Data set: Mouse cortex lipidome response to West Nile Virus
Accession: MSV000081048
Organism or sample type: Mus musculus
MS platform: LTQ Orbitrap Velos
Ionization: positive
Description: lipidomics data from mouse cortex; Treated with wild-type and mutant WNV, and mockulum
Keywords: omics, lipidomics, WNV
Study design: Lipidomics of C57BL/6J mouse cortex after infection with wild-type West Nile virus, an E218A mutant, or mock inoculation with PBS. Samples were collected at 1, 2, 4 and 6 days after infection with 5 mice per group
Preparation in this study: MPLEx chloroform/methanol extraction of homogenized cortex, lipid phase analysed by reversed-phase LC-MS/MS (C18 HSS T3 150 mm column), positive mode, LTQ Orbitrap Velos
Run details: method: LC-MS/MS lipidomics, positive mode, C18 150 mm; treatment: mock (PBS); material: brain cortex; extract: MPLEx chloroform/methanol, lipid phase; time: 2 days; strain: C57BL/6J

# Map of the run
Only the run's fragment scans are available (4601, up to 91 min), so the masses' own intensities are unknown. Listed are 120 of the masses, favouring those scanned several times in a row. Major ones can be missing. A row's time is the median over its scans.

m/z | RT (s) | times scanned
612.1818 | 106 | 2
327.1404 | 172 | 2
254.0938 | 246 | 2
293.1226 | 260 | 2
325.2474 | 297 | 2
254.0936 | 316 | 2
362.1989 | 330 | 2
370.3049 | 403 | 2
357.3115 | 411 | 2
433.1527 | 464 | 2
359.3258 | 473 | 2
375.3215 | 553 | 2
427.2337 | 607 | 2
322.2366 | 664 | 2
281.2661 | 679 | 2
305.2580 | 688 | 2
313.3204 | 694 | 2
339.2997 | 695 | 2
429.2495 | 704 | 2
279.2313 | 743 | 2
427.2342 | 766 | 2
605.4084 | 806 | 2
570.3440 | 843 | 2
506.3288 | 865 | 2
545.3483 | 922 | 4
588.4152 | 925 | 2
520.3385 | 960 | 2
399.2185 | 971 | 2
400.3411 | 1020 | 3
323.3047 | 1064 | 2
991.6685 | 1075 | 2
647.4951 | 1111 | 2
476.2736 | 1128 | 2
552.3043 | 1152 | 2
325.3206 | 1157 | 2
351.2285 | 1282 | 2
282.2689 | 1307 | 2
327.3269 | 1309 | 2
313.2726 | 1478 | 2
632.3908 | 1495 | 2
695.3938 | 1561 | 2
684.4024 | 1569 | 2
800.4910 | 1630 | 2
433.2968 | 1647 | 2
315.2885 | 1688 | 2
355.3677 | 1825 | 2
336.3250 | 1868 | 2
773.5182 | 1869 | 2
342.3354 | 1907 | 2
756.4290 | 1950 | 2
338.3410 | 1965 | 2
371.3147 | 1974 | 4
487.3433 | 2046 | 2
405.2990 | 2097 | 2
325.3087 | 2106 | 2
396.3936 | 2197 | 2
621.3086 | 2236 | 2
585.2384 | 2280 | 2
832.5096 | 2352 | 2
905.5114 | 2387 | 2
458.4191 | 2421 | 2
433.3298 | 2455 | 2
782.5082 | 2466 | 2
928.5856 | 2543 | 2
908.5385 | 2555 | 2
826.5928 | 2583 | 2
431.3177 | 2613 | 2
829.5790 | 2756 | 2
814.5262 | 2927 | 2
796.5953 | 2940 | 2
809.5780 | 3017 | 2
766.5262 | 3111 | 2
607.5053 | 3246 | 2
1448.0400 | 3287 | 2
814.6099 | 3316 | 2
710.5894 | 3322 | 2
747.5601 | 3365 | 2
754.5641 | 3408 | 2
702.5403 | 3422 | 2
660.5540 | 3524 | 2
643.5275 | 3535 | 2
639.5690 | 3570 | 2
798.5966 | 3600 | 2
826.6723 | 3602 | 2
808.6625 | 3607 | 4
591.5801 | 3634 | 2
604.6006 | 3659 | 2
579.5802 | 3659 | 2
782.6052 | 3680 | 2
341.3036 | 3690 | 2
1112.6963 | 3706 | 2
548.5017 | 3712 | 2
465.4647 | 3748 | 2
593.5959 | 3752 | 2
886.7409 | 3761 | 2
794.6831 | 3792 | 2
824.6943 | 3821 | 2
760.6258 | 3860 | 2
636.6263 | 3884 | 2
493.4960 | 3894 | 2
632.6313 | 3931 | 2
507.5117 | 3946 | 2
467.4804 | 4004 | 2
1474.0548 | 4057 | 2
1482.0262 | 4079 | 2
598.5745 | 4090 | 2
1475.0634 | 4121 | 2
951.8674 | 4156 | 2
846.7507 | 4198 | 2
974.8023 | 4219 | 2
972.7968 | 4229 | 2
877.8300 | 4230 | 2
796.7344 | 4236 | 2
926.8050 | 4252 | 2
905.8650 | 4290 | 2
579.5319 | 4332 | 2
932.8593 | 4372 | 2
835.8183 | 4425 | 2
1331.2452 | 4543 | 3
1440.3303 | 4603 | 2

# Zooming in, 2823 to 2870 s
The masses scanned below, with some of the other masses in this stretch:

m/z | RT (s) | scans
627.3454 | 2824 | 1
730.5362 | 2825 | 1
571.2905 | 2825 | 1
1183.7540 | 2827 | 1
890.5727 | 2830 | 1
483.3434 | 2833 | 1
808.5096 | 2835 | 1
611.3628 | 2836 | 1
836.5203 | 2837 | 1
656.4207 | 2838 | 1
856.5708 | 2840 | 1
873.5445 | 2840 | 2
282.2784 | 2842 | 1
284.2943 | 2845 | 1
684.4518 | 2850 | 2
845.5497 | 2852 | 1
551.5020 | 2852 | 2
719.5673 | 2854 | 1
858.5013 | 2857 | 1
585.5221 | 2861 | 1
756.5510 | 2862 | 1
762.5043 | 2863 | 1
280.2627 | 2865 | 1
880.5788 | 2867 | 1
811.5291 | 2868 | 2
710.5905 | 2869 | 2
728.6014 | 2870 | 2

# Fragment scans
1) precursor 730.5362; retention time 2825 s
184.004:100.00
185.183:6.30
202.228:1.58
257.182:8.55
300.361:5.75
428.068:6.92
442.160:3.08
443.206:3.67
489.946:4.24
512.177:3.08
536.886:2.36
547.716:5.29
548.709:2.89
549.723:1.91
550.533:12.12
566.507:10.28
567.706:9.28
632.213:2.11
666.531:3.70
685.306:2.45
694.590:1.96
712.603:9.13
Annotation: Best ion formula, uncertain: C40H77NO8P+. A better scan would help confirm this.

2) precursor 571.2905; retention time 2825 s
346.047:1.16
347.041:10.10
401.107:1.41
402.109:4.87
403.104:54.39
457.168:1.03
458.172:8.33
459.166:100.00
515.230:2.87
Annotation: Tentatively Belfosdil, CCCCOP(=O)(CC(CCOc1ccccc1)CP(=O)(OCCCC)OCCCC)OCCCC (C27H50O7P2, [M+Na]+). Estimated probability 0.57. Class: Organic phosphonic acids and derivatives.
Possible structures for C27H50O7P2 [M+Na]+ (probability):
- Belfosdil, CCCCOP(=O)(CC(CCOc1ccccc1)CP(=O)(OCCCC)OCCCC)OCCCC (0.57)
- none of these (0.43)
Peak formulas, by exact mass:
- 459.166 C19H34NaO7P2+
- 403.104 C15H26NaO7P2+
- 347.041 C11H18NaO7P2+

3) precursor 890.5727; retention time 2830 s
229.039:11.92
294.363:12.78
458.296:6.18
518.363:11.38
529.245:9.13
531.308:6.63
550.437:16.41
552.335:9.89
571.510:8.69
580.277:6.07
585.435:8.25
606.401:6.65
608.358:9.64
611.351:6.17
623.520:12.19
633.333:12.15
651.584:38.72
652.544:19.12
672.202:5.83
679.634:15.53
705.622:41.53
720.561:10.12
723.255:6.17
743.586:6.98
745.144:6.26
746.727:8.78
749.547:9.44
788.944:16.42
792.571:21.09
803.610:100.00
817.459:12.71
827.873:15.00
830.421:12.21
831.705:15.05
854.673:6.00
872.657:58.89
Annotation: Best ion formula, uncertain: C46H85NO13P+.

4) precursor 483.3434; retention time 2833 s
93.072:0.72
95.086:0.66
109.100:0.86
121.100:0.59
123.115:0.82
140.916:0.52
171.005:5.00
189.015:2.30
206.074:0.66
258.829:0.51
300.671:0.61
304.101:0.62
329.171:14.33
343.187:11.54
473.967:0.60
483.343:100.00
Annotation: C29H48NaO4+; most likely C29H48O4 as [M+Na]+. No structure assigned. Estimated probability 0.97.
Possible structures for C29H48O4 [M+Na]+ (probability):
- 1-O-decyl 2-O-undecyl benzene-1,2-dicarboxylate, CCCCCCCCCCCOC(=O)c1ccccc1C(=O)OCCCCCCCCCC (0.27)
- 1-O-decyl 2-O-(9-methyldecyl) benzene-1,2-dicarboxylate, CCCCCCCCCCOC(=O)c1ccccc1C(=O)OCCCCCCCCC(C)C (0.10)
- CC(C)CCCCCCCCOC(=O)c1ccccc1C(=O)OCCCCCCCC(C)C (0.07)
- 2-O-(8-methylnonyl) 1-O-undecyl benzene-1,2-dicarboxylate, CCCCCCCCCCCOC(=O)c1ccccc1C(=O)OCCCCCCCC(C)C (0.05)
- none of these (0.51)
Peak formulas, by exact mass:
- 483.343 C29H48NaO4+ precursor
- 343.187 C19H28NaO4+
- 329.171 C18H26NaO4+
- 189.015 C8H6NaO4+
- 109.100 C8H13+
- 95.086 C7H11+

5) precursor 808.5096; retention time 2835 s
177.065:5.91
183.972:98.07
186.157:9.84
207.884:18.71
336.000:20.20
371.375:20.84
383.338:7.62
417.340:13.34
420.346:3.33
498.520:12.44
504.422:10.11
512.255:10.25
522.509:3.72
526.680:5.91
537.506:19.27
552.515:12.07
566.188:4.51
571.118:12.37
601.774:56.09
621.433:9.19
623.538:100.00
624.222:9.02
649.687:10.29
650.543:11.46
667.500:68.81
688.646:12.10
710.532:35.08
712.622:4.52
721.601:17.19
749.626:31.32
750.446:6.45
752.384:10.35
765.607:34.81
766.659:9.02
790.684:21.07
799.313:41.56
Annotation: The ion is C44H75NO10P+. A better scan would help confirm this.

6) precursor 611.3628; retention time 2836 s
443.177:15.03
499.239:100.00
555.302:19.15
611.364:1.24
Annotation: Best ion formula, uncertain: C40H52O3P+. Estimated probability 0.66.
Possible structures for C40H51O3P [M+H]+ (probability):
- CC(C)(C)c1ccc(OP(Oc2ccc(-c3ccccc3)cc2)Oc2ccc(C(C)(C)C)cc2C(C)(C)C)c(C(C)(C)C)c1 (in silico) (0.10)
- none of these (0.90)
Peak formulas, by exact mass:
- 611.364 C40H52O3P+ precursor
- 555.302 C36H44O3P+
- 499.239 C32H36O3P+
- 443.177 C28H28O3P+

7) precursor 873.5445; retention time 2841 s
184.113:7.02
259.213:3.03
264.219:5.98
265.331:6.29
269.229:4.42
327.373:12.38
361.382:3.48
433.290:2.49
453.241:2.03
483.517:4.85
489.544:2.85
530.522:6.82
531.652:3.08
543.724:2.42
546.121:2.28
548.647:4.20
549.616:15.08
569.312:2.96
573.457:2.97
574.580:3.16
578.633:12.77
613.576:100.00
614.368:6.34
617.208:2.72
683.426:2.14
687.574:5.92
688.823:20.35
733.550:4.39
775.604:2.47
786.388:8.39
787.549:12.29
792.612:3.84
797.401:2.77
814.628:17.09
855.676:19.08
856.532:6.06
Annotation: A weak lead: PI 37:4, C46H81O13P, [M+H]+. A better scan would help confirm this. Estimated probability 0.69.
Peak formulas, by exact mass:
- 787.549 C43H80O10P+
- 733.550 C44H78O6P+
- 687.574 C40H79O8+
- 613.576 C38H77O5+

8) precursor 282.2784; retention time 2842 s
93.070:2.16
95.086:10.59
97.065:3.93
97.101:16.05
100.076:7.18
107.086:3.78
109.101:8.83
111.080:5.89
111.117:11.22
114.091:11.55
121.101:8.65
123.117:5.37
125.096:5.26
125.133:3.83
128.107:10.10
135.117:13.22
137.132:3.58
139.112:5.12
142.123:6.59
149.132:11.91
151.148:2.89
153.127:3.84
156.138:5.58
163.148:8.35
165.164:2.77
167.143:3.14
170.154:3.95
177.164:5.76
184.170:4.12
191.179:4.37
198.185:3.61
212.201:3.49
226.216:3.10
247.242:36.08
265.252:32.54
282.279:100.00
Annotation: A weak lead: FA 18:1 amide, C18H35NO, [M+H]+. Estimated probability 0.53.
Peak formulas, by exact mass:
- 282.279 C18H36NO+ precursor
- 265.252 C18H33O+
- 247.242 C18H31+
- 226.216 C14H28NO+
- 212.201 C13H26NO+
- 198.185 C12H24NO+
- 184.170 C11H22NO+
- 170.154 C10H20NO+
- 167.143 C11H19O+
- 165.164 C12H21+
- 156.138 C9H18NO+
- 153.127 C10H17O+
- 151.148 C11H19+
- 149.132 C11H17+
- 142.123 C8H16NO+
- 139.112 C9H15O+
- 137.132 C10H17+
- 135.117 C10H15+
- 128.107 C7H14NO+
- 125.133 C9H17+
- 125.096 C8H13O+
- 123.117 C9H15+
- 121.101 C9H13+
- 114.091 C6H12NO+
- 111.117 C8H15+
- 111.080 C7H11O+
- 109.101 C8H13+
- 107.086 C8H11+
- 100.076 C5H10NO+
- 97.101 C7H13+
- 97.065 C6H9O+
- 95.086 C7H11+
- 93.070 C7H9+

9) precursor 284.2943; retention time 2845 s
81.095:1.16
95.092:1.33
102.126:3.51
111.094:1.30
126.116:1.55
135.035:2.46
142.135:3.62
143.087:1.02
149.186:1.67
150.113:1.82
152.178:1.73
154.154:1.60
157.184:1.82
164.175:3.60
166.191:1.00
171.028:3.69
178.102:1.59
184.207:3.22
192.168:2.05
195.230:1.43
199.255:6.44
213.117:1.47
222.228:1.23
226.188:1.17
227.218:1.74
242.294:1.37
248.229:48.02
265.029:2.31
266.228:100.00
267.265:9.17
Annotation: Best ion formula, uncertain: C18H38NO+.

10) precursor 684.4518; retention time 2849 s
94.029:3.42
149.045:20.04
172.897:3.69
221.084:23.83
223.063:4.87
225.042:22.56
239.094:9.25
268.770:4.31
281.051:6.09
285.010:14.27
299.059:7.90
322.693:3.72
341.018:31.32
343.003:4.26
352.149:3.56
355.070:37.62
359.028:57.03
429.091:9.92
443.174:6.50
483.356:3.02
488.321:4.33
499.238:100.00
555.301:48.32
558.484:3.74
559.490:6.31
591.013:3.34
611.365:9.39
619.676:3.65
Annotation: Likely siloxane background ion. Estimated probability 0.95.

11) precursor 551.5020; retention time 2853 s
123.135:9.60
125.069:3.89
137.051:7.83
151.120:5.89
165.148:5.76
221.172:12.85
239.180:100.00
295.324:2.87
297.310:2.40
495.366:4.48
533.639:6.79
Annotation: Tentatively Octenidine, CCCCCCCCN=c1ccn(CCCCCCCCCCn2ccc(=NCCCCCCCC)cc2)cc1 or a related isomer (C36H62N4, [M+H]+). Estimated probability 0.64.
Peak formulas, by exact mass:
- 239.180 C18H23+

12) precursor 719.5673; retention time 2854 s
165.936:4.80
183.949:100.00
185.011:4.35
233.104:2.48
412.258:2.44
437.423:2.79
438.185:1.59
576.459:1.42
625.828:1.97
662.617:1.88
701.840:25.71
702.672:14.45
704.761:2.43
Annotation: Best ion formula, uncertain: C39H80N2O7P+. A better scan would help confirm this. Much of the strong signal is not assigned to this ion.

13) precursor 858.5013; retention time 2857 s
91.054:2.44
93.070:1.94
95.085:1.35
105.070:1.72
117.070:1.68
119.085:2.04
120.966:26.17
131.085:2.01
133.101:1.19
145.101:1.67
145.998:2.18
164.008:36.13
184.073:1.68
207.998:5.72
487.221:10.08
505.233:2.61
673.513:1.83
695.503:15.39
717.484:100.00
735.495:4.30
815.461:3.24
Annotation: Likely the lipid PE 44:12 (C49H74NO8P, [M+Na]+). Estimated probability 0.76.
Peak formulas, by exact mass:
- 717.484 C47H66NaO4+
- 487.221 C25H37NaO6P+
- 207.998 C3H8NNaO6P+
- 164.008 C2H8NNaO4P+

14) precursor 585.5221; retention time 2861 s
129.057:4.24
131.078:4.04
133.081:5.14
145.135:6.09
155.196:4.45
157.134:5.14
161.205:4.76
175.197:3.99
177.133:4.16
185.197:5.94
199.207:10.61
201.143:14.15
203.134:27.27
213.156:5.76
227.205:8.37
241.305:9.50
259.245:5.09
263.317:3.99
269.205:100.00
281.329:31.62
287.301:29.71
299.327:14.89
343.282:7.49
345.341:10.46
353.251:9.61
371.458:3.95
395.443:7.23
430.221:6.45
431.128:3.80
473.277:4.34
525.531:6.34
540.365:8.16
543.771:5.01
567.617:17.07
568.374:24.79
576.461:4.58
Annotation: Best ion formula, uncertain: C39H69O3+. A better scan would help confirm this. Much of the strong signal is not assigned to this ion.

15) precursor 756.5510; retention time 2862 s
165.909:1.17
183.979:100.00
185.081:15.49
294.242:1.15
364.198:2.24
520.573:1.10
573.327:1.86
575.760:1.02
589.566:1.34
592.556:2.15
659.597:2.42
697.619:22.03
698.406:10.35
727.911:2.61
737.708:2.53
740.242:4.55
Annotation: Likely the lipid PC 34:3 (C42H78NO8P, [M+H]+). Estimated probability 0.73.
Peak formulas, by exact mass:
- 185.081 C9H13O4+

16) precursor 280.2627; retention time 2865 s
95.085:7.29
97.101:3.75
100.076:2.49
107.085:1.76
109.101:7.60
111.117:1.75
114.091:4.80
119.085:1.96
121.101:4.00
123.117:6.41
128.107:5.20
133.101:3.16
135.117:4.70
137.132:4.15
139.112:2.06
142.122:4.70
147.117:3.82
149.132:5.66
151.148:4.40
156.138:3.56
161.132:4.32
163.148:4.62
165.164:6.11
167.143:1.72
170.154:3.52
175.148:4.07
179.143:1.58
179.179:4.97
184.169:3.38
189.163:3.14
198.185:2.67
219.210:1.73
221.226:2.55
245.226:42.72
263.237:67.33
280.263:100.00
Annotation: The ion is C18H34NO+. Estimated probability 1.00. Class: Fatty Acyls.
Peak formulas, by exact mass:
- 280.263 C18H34NO+ precursor
- 263.237 C18H31O+
- 245.226 C18H29+
- 184.169 C11H22NO+
- 179.179 C13H23+
- 170.154 C10H20NO+
- 165.164 C12H21+
- 163.148 C12H19+
- 156.138 C9H18NO+
- 151.148 C11H19+
- 149.132 C11H17+
- 147.117 C11H15+
- 142.122 C8H16NO+
- 137.132 C10H17+
- 135.117 C10H15+
- 133.101 C10H13+
- 128.107 C7H14NO+
- 123.117 C9H15+
- 121.101 C9H13+
- 114.091 C6H12NO+
- 109.101 C8H13+
- 97.101 C7H13+
- 95.085 C7H11+

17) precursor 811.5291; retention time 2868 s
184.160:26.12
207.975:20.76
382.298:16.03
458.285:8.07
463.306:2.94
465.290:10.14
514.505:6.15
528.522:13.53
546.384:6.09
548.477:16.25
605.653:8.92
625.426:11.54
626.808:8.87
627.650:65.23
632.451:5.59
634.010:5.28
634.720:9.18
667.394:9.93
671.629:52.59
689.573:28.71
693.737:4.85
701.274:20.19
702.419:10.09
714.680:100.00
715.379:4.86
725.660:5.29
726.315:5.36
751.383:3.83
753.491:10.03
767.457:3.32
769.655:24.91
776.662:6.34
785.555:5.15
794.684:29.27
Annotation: Best ion formula, uncertain: C44H77NO10P+. The selected precursor is its M+1 isotope peak.

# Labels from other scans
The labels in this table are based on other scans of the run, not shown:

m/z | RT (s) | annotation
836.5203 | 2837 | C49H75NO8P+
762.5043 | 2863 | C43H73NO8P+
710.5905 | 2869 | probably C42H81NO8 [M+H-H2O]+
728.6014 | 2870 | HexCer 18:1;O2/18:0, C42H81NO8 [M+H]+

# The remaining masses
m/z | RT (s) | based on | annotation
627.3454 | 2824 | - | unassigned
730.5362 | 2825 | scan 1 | tentatively C40H77NO8P+
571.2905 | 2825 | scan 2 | tentatively Belfosdil, C27H50O7P2 [M+Na]+
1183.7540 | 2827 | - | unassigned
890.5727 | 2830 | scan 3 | tentatively C46H85NO13P+
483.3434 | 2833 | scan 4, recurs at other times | probably C29H48O4 [M+Na]+ (perhaps background, or a peak's tail)
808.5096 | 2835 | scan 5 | probably C44H75NO10P+
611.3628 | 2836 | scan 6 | tentatively C40H52O3P+
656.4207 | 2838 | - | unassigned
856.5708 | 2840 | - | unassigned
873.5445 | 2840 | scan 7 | tentatively PI 37:4, C46H81O13P [M+H]+
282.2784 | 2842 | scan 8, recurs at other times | tentatively FA 18:1 amide, C18H35NO [M+H]+, usually a lab contaminant (perhaps background, or a peak's tail)
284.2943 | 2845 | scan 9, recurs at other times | tentatively C18H38NO+ (perhaps background, or a peak's tail)
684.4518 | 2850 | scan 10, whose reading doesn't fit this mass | unassigned
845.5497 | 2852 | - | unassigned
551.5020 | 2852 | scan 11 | tentatively Octenidine or an isomer, C36H62N4 [M+H]+, usually a lab contaminant
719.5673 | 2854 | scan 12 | tentatively C39H80N2O7P+ (the spectrum may be mixed)
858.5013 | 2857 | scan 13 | likely PE 44:12, C49H74NO8P [M+Na]+
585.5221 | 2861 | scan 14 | tentatively C39H69O3+ (the spectrum may be mixed)
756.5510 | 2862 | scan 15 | likely PC 34:3, C42H78NO8P [M+H]+
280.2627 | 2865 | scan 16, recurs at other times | C18H34NO+ (perhaps background, or a peak's tail)
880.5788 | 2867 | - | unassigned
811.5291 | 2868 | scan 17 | perhaps an isotope peak of C44H77NO10P+